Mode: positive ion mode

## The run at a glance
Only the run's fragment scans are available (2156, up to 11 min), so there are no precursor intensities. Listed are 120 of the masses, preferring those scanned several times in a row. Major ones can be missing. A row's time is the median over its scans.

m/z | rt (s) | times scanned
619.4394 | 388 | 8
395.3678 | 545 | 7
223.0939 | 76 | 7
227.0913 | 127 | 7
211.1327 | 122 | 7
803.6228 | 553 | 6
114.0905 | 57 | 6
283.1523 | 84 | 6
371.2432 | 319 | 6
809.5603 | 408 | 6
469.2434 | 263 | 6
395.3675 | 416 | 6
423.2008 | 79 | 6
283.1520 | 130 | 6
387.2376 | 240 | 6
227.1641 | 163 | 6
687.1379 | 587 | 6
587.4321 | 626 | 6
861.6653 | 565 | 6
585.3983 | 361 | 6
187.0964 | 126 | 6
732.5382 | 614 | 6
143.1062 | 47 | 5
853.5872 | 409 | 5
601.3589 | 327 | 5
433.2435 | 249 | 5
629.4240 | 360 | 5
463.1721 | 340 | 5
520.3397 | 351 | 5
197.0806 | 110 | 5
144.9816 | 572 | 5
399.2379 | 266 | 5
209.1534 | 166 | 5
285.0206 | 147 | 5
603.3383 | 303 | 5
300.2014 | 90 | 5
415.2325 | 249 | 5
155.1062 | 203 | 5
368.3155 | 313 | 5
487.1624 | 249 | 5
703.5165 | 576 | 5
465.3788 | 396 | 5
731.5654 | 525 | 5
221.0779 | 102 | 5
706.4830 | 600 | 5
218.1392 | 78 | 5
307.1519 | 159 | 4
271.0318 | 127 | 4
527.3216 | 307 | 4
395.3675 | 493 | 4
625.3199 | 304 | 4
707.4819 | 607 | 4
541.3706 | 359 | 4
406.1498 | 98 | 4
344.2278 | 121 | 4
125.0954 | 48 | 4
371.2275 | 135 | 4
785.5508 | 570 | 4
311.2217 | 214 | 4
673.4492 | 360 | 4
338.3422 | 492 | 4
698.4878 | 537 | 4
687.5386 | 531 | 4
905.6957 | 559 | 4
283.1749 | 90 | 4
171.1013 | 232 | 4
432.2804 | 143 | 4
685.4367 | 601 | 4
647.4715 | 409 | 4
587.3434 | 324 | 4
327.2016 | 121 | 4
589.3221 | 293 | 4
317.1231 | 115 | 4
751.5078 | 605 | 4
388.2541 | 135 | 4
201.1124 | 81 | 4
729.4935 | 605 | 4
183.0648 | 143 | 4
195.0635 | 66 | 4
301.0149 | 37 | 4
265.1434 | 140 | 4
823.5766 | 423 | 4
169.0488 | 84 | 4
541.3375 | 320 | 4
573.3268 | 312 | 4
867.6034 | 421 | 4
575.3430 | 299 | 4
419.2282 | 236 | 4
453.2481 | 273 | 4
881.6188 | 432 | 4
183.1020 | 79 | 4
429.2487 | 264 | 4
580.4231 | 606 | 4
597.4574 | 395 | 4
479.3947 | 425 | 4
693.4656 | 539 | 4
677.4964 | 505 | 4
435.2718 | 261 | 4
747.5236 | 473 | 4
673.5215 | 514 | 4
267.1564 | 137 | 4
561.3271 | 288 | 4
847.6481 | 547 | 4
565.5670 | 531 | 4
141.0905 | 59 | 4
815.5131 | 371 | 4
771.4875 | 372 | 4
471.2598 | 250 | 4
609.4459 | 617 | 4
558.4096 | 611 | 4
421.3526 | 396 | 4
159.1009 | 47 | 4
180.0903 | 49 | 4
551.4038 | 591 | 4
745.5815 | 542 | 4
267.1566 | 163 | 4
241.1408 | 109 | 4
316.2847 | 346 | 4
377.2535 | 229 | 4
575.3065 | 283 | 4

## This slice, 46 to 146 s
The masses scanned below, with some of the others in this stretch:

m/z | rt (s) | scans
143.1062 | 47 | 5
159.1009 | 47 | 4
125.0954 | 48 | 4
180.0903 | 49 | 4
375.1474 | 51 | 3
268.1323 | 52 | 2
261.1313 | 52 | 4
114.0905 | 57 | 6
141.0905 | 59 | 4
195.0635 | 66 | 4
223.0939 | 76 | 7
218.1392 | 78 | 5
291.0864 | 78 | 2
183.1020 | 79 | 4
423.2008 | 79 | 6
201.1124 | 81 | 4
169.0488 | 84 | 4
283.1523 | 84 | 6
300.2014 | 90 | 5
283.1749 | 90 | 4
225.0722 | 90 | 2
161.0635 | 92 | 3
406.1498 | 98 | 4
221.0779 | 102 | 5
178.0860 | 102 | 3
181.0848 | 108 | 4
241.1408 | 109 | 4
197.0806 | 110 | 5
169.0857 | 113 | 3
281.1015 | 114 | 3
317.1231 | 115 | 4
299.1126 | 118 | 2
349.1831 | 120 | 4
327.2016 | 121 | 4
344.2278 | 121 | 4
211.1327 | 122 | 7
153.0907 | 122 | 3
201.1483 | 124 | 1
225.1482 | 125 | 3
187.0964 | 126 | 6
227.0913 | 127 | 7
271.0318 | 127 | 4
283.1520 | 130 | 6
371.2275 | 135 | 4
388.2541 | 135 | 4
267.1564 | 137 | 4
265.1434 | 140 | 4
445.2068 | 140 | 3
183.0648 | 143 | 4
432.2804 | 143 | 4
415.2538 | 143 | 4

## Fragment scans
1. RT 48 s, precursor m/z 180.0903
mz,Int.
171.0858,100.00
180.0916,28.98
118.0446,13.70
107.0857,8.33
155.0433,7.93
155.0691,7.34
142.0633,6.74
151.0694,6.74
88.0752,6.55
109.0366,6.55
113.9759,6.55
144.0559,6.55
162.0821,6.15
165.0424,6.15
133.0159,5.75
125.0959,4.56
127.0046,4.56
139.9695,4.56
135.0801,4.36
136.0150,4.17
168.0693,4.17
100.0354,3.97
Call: By mass alone: 107.0857 C8H11+, 88.0752 C4H10NO+.

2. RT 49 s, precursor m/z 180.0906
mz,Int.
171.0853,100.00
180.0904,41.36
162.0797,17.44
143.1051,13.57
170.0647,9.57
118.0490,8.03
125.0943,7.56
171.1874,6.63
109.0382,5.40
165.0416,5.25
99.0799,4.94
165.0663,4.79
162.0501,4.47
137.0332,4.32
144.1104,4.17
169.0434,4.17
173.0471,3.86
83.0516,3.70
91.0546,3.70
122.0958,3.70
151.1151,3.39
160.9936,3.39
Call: Losses from the precursor: H2O to 162.0797.

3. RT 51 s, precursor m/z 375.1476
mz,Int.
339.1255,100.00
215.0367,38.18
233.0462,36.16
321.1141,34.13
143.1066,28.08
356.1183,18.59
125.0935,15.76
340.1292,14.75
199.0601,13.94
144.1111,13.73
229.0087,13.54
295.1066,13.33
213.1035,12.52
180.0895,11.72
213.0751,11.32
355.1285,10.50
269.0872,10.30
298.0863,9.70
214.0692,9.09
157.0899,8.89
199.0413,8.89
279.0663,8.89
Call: Losses from the precursor: 2 H2O to 339.1255, 3 H2O to 321.1141. By mass alone: 143.1066 C8H15O2+.

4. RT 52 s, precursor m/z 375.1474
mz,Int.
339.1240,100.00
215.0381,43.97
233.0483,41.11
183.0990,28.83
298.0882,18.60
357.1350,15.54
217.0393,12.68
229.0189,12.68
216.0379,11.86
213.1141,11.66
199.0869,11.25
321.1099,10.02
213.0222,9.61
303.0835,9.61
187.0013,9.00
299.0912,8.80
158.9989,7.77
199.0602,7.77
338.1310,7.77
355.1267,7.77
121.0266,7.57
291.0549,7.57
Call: Losses from the precursor: H2O to 357.1350.

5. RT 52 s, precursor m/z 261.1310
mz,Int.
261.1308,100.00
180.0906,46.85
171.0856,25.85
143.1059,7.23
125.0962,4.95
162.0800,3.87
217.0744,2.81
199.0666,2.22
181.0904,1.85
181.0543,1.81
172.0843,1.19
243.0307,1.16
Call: Composition C10H22NaO6+; not identified further. This ion alone may not settle the call.

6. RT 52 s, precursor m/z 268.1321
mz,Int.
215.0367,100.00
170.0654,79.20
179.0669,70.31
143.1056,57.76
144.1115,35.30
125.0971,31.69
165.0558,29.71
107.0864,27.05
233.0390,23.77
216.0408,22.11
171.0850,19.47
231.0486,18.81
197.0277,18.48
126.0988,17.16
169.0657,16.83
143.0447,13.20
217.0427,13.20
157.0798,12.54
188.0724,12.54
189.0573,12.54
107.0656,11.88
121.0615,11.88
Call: Unknown.

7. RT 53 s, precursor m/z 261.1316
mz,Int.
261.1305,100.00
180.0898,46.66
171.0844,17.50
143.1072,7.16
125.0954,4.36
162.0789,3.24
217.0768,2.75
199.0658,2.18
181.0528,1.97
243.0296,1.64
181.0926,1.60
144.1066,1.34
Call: Composition C10H22NaO6+; not identified further. This ion alone may not settle the call.

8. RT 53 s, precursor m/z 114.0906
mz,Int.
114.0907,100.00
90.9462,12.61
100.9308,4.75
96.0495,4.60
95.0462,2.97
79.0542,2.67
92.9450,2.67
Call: Likely inorganic or metal-containing ion. This scan alone may not settle the call.

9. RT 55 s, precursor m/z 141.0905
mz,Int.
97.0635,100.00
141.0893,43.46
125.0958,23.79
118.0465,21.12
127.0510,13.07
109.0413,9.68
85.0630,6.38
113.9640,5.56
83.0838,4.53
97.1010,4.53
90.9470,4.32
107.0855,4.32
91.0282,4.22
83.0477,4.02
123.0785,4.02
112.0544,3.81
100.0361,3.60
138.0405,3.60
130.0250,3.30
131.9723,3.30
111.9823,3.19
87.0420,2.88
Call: Composition C8H13O2+; not identified further. This scan alone may not settle the call.
Peak assignments: 97.0635 C6H9O+ (C2H4O lost); 97.1010 C7H13+ (CO2 lost); 141.0893 C8H13O2+ (precursor)

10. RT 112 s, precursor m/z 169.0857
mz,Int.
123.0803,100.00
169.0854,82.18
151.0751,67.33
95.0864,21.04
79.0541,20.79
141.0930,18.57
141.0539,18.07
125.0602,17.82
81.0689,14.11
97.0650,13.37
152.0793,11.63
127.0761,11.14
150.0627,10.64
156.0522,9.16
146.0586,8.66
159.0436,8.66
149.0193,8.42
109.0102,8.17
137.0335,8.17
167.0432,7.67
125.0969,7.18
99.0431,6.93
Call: Composition C9H13O3+; not identified further. Possibly formed in the source.
Peak assignments: 79.0541 C6H7+ (C3H6O3 lost); 81.0689 C6H9+ (C3H4O3 lost); 97.0650 C6H9O+ (C3H4O2 lost); 99.0431 C5H7O2+ (C4H6O lost); 123.0803 C8H11O+ (CH2O2 lost); 125.0602 C7H9O2+ (C2H4O lost); 141.0539 C7H9O3+ (C2H4 lost); 151.0751 C9H11O2+ (H2O lost); 169.0854 C9H13O3+ (precursor)

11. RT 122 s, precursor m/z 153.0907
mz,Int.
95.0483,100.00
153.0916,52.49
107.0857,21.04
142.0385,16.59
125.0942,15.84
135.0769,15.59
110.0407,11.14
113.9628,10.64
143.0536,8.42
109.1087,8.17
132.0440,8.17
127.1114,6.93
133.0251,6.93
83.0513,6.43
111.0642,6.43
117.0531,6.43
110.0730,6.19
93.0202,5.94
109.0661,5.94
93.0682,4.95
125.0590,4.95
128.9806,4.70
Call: Composition C9H13O2+; not identified further.
Peak assignments: 95.0483 C6H7O+ (C3H6O lost); 107.0857 C8H11+ (CH2O2 lost); 125.0590 C7H9O2+ (C2H4 lost); 153.0916 C9H13O2+ (precursor)

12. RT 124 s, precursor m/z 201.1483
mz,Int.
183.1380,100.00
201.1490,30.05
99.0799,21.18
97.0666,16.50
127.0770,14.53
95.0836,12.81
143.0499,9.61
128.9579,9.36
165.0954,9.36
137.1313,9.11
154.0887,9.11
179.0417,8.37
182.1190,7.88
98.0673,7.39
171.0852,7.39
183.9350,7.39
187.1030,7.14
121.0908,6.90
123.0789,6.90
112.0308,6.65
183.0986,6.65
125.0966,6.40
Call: Composition C11H21O3+; not identified further.
Chance of each structure for C11H20O3 [M+H]+: 0.14 4-heptanoyl butyric acid, CCCCCCC(=O)CCCC(=O)O; 0.04 Pelargonyl acetic acid, CCCCCCCCC(=O)CC(=O)O; 0.03 9-acetyl pelargonic acid, CC(=O)CCCCCCCCC(=O)O; 0.79 something else
Peak assignments: 99.0799 C6H11O+ (C5H10O2 lost); 125.0966 C8H13O+ (C3H8O2 lost); 137.1313 C10H17+ (CH2O2 + H2O lost); 183.1380 C11H19O2+ (H2O lost); 201.1490 C11H21O3+ (precursor)

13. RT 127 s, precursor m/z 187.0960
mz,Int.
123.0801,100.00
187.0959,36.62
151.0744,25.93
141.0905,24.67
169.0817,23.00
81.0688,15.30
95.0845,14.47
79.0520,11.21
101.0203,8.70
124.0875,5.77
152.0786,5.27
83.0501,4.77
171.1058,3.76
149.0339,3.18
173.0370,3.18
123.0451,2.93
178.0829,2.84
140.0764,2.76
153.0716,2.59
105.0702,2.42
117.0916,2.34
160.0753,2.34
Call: C9H15O4+; most likely C9H14O4 as [M+H]+. No structure assigned.
Peak assignments: 81.0688 C6H9+ (C3H6O4 lost); 95.0845 C7H11+ (C2H4O4 lost); 123.0801 C8H11O+ (CH2O2 + H2O lost); 141.0905 C8H13O2+ (CH2O2 lost); 151.0744 C9H11O2+ (2 H2O lost); 187.0959 C9H15O4+ (precursor)

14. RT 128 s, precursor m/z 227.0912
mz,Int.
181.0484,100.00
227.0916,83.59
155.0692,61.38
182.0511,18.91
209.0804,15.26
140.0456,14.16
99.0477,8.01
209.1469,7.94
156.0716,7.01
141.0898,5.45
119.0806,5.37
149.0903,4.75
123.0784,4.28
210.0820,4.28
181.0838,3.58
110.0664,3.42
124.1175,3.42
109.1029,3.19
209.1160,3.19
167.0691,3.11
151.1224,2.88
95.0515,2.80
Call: C11H15O5+; most likely C11H14O5 as [M+H]+. No structure assigned.
Chance of each structure for C11H14O5 [M+H]+: 0.33 COc1cc(C(=O)CCO)cc(OC)c1O; 0.15 3-hydroxy-1-(2-hydroxy-4,5-dimethoxyphenyl)propan-1-one, COc1cc(O)c(C(=O)CCO)cc1OC; 0.06 3-hydroxy-1-(3-hydroxy-4,5-dimethoxyphenyl)propan-1-one, COc1cc(C(=O)CCO)cc(O)c1OC; 0.03 3-hydroxy-1-(2-hydroxy-4,6-dimethoxyphenyl)propan-1-one, COc1cc(O)c(C(=O)CCO)c(OC)c1; 0.43 something else
Peak assignments: 140.0456 C7H8O3+•; 141.0898 C8H13O2+ (C3H2O3 lost); 155.0692 C8H11O3+ (C3H4O2 lost); 181.0484 C9H9O4+ (C2H6O lost); 209.0804 C11H13O4+ (H2O lost); 227.0916 C11H15O5+ (precursor)

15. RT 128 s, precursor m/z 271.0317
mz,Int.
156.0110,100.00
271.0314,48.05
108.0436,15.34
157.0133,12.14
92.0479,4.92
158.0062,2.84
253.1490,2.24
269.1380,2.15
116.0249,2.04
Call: sulfamethizole, C9H10N4O2S2, [M+H]+, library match (level 2). SMILES Cc1nnc(NS(=O)(=O)c2ccc(N)cc2)s1.
Peak assignments: 108.0436 C6H6NO+ (C3H5N3OS2 lost); 156.0110 C6H6NO2S+ (C3H5N3S lost); 271.0314 C9H11N4O2S2+ (precursor)

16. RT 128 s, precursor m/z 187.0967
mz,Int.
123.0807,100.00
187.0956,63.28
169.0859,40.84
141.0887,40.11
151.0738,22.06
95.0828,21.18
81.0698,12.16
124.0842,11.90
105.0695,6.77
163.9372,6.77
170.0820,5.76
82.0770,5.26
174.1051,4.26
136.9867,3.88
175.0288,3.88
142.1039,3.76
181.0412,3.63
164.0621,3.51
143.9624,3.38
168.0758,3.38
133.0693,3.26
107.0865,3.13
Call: C9H15O4+; most likely C9H14O4 as [M+H]+. No structure assigned.
Chance of each structure for C9H14O4 [M+H]+: 0.06 3-(7-oxooxepan-2-yl)propanoic acid, O=C(O)CCC1CCCCC(=O)O1; 0.94 something else
Peak assignments: 81.0698 C6H9+ (C3H6O4 lost); 105.0695 C8H9+; 123.0807 C8H11O+ (CH2O2 + H2O lost); 169.0859 C9H13O3+ (H2O lost); 187.0956 C9H15O4+ (precursor)

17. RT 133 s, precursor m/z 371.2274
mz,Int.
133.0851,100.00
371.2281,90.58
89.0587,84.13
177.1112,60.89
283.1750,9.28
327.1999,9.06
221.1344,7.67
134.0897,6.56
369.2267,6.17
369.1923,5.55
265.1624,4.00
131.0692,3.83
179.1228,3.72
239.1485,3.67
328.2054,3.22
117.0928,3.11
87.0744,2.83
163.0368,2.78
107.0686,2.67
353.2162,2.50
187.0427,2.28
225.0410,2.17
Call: Composition C16H35O9+; not identified further. Class: Organooxygen compounds.
Peak assignments: 89.0587 C4H9O2+; 133.0851 C6H13O3+; 177.1112 C8H17O4+ (C8H18O5 lost); 283.1750 C12H27O7+ (C4H8O2 lost); 327.1999 C14H31O8+ (C2H4O lost); 371.2281 C16H35O9+ (precursor)

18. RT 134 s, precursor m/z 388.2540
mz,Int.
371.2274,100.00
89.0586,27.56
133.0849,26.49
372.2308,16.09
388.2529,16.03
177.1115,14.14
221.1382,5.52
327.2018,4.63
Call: Best structure, with high confidence: Octaethylene glycol, OCCOCCOCCOCCOCCOCCOCCOCCO (C16H34O9, [M+NH4]+). Class: Organooxygen compounds.
Chance of each structure for C16H34O9 [M+NH4]+: 0.91 Octaethylene glycol, OCCOCCOCCOCCOCCOCCOCCOCCO; 0.09 something else
Peak assignments: 89.0586 C4H9O2+; 133.0849 C6H13O3+; 177.1115 C8H17O4+; 327.2018 C14H31O8+ (C2H7NO lost); 371.2274 C16H35O9+ (NH3 lost); 388.2529 C16H38NO9+ (precursor)

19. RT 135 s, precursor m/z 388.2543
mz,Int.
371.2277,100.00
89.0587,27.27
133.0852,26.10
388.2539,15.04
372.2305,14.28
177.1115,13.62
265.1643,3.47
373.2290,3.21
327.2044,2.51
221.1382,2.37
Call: Best structure, with high confidence: Octaethylene glycol, OCCOCCOCCOCCOCCOCCOCCOCCO (C16H34O9, [M+NH4]+). Class: Organooxygen compounds.
Chance of each structure for C16H34O9 [M+NH4]+: 0.90 Octaethylene glycol, OCCOCCOCCOCCOCCOCCOCCOCCO; 0.10 something else
Peak assignments: 89.0587 C4H9O2+; 133.0852 C6H13O3+; 177.1115 C8H17O4+; 371.2277 C16H35O9+ (NH3 lost); 388.2539 C16H38NO9+ (precursor)

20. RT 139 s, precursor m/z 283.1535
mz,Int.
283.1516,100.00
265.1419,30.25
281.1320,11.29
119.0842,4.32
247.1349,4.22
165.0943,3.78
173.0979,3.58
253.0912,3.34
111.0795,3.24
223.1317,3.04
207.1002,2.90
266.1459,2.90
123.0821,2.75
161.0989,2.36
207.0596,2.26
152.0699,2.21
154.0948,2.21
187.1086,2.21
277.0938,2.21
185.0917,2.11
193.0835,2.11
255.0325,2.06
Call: Composition C15H23O5+; not identified further.
Peak assignments: 111.0795 C7H11O+ (C8H12O4 lost); 119.0842 C9H11+ (C6H12O5 lost); 207.1002 C12H15O3+ (C3H8O2 lost); 223.1317 C13H19O3+ (C2H4O2 lost); 265.1419 C15H21O4+ (H2O lost); 283.1516 C15H23O5+ (precursor)

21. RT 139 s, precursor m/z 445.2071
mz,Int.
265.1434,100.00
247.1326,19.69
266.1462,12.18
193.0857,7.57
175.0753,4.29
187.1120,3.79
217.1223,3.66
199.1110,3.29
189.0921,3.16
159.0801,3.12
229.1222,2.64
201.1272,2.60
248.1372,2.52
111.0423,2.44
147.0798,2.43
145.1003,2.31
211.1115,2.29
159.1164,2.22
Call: C21H32O10, [M+H]+, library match (level 2). SMILES CC(C=CC1(O)C2(C)COC1(C)CC(OC1OC(CO)C(O)C(O)C1O)C2)=CC(=O)O No standard was run, so an isomer is possible.
Peak assignments: 187.1120 C13H15O+; 193.0857 C11H13O3+; 199.1110 C14H15O+; 211.1115 C15H15O+; 217.1223 C14H17O2+; 229.1222 C15H17O2+; 247.1326 C15H19O3+ (C6H14O7 lost); 265.1434 C15H21O4+ (C6H12O6 lost)

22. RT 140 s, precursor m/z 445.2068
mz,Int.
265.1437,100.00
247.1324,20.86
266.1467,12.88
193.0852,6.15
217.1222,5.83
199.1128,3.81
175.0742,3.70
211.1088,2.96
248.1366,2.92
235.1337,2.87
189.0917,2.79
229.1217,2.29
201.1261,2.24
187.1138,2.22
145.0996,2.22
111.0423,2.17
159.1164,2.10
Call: C21H32O10, [M+H]+, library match (level 2). SMILES CC(C=CC1(O)C2(C)COC1(C)CC(OC1OC(CO)C(O)C(O)C1O)C2)=CC(=O)O A positional isomer or stereoisomer could give the same spectrum.
Peak assignments: 159.1164 C12H15+; 175.0742 C11H11O2+; 193.0852 C11H13O3+; 201.1261 C14H17O+; 217.1222 C14H17O2+; 229.1217 C15H17O2+; 247.1324 C15H19O3+ (C6H14O7 lost); 265.1437 C15H21O4+ (C6H12O6 lost)

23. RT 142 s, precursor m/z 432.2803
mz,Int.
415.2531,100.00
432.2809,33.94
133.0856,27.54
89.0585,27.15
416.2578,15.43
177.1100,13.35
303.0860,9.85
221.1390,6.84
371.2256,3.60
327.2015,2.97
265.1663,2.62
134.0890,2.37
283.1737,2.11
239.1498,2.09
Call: Composition C18H42NO10+; not identified further. This ion alone may not settle the call.
Peak assignments: 89.0585 C4H9O2+; 133.0856 C6H13O3+; 415.2531 C18H39O10+ (NH3 lost); 432.2809 C18H42NO10+ (precursor)

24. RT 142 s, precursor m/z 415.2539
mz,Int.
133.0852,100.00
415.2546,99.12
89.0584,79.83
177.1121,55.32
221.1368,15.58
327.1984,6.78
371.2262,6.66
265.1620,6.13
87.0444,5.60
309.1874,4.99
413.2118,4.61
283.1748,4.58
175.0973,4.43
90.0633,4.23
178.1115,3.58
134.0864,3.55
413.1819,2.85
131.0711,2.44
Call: Nonaethylene glycol, C18H38O10, [M+H]+, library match (level 2). SMILES OCCOCCOCCOCCOCCOCCOCCOCCOCCO Isomers are not excluded.
Peak assignments: 87.0444 C4H7O2+; 89.0584 C4H9O2+; 133.0852 C6H13O3+; 177.1121 C8H17O4+; 221.1368 C10H21O5+ (C8H18O5 lost); 283.1748 C12H27O7+ (C6H12O3 lost); 371.2262 C16H35O9+ (C2H4O lost); 415.2546 C18H39O10+ (precursor)

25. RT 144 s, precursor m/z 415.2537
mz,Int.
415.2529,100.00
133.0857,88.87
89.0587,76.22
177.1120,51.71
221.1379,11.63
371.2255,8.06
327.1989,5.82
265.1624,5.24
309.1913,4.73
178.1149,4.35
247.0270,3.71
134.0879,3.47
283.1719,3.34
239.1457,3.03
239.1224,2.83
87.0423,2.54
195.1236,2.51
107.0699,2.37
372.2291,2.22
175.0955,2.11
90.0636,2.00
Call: Nonaethylene glycol, C18H38O10, [M+H]+, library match (level 2). SMILES O(CCO)CCOCCOCCOCCOCCOCCOCCOCCO.
Peak assignments: 89.0587 C4H9O2+; 107.0699 C4H11O3+; 133.0857 C6H13O3+; 175.0955 C8H15O4+; 177.1120 C8H17O4+; 221.1379 C10H21O5+ (C8H18O5 lost); 309.1913 C14H29O7+ (C4H10O3 lost); 327.1989 C14H31O8+ (C4H8O2 lost); 371.2255 C16H35O9+ (C2H4O lost); 415.2529 C18H39O10+ (precursor)

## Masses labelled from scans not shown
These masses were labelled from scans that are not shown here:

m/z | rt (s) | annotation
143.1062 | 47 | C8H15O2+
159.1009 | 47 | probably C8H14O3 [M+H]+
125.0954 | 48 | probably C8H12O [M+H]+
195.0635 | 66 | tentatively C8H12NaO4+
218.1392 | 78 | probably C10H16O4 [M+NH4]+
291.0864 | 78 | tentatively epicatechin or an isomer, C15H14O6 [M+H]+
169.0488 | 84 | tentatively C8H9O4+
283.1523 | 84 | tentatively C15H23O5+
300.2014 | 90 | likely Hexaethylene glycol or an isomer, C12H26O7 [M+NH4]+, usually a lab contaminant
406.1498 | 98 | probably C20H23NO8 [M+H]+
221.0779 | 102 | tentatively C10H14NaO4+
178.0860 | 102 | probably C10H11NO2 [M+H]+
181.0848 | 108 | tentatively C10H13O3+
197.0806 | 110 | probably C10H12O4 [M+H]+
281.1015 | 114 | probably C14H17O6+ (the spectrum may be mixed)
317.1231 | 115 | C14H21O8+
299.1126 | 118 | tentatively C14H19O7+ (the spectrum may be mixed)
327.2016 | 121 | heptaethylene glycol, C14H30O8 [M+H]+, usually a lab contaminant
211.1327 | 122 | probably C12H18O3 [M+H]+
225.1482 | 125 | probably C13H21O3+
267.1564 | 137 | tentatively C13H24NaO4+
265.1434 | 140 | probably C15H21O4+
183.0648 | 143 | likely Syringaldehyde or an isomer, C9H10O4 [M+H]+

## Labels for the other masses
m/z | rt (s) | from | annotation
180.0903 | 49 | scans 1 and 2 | no label
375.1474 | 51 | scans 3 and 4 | no label
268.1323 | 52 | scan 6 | no label
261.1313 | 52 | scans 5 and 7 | probably C10H22NaO6+
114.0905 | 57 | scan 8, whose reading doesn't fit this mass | no label
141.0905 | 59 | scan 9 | probably C8H13O2+
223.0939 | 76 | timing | probably [M+Na]+ of the molecule that gives 218.1392 (C10H16O4)
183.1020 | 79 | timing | probably [M+H-H2O]+ of the molecule that gives 218.1392 (C10H16O4)
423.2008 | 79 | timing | probably [2M+Na]+ of the molecule that gives 218.1392 (C10H16O4)
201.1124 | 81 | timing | probably [M+H]+ of the molecule that gives 218.1392 (C10H16O4)
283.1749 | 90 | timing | probably [M+H]+ of the molecule that gives 300.2014 (likely Hexaethylene glycol or an isomer), usually a lab contaminant
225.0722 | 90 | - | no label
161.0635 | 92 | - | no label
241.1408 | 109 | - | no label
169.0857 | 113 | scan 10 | C9H13O3+
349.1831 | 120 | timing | probably [M+Na]+ of the molecule that gives 327.2016 (heptaethylene glycol), usually a lab contaminant
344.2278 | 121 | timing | probably [M+NH4]+ of the molecule that gives 327.2016 (heptaethylene glycol), usually a lab contaminant
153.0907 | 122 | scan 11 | C9H13O2+
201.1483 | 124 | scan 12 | C11H21O3+
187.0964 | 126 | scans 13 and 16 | probably C9H14O4 [M+H]+
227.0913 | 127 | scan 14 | probably C11H14O5 [M+H]+
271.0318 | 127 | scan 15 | putatively sulfamethizole, C9H10N4O2S2 [M+H]+, often an added standard
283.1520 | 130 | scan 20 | C15H23O5+
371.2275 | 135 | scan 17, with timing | probably [M+H]+ of the molecule that gives 388.2541 (Octaethylene glycol), usually a lab contaminant
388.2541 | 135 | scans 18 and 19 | Octaethylene glycol, C16H34O9 [M+NH4]+, usually a lab contaminant
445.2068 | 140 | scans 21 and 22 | putatively CC(C=CC1(O)C2(C)COC1(C)CC(OC1OC(CO)C(O)C(O)C1O)C2)=CC(=O)O or an isomer, C21H32O10 [M+H]+
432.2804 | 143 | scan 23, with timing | probably [M+NH4]+ of the molecule that gives 415.2538 (putatively Nonaethylene glycol), usually a lab contaminant
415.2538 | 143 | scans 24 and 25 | putatively Nonaethylene glycol, C18H38O10 [M+H]+, usually a lab contaminant

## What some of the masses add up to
- At 78 s, 5 masses probably come from one molecule, C10H16O4: 218.1392 [M+NH4]+, 201.1124 [M+H]+, 223.0939 [M+Na]+, 183.1020 [M+H-H2O]+ and 423.2008 [2M+Na]+.
- At 90 s, 2 masses probably come from one molecule, likely Hexaethylene glycol or an isomer (C12H26O7), usually a lab contaminant: 300.2014 [M+NH4]+ and 283.1749 [M+H]+.
- At 121 s, 3 masses probably come from one molecule, heptaethylene glycol (C14H30O8), usually a lab contaminant: 327.2016 [M+H]+, 349.1831 [M+Na]+ and 344.2278 [M+NH4]+.
- At 135 s, 2 masses probably come from one molecule, Octaethylene glycol (C16H34O9), usually a lab contaminant: 388.2541 [M+NH4]+ and 371.2275 [M+H]+.
- At 143 s, 2 masses probably come from one molecule, putatively Nonaethylene glycol (C18H38O10), usually a lab contaminant: 415.2538 [M+H]+ and 432.2804 [M+NH4]+.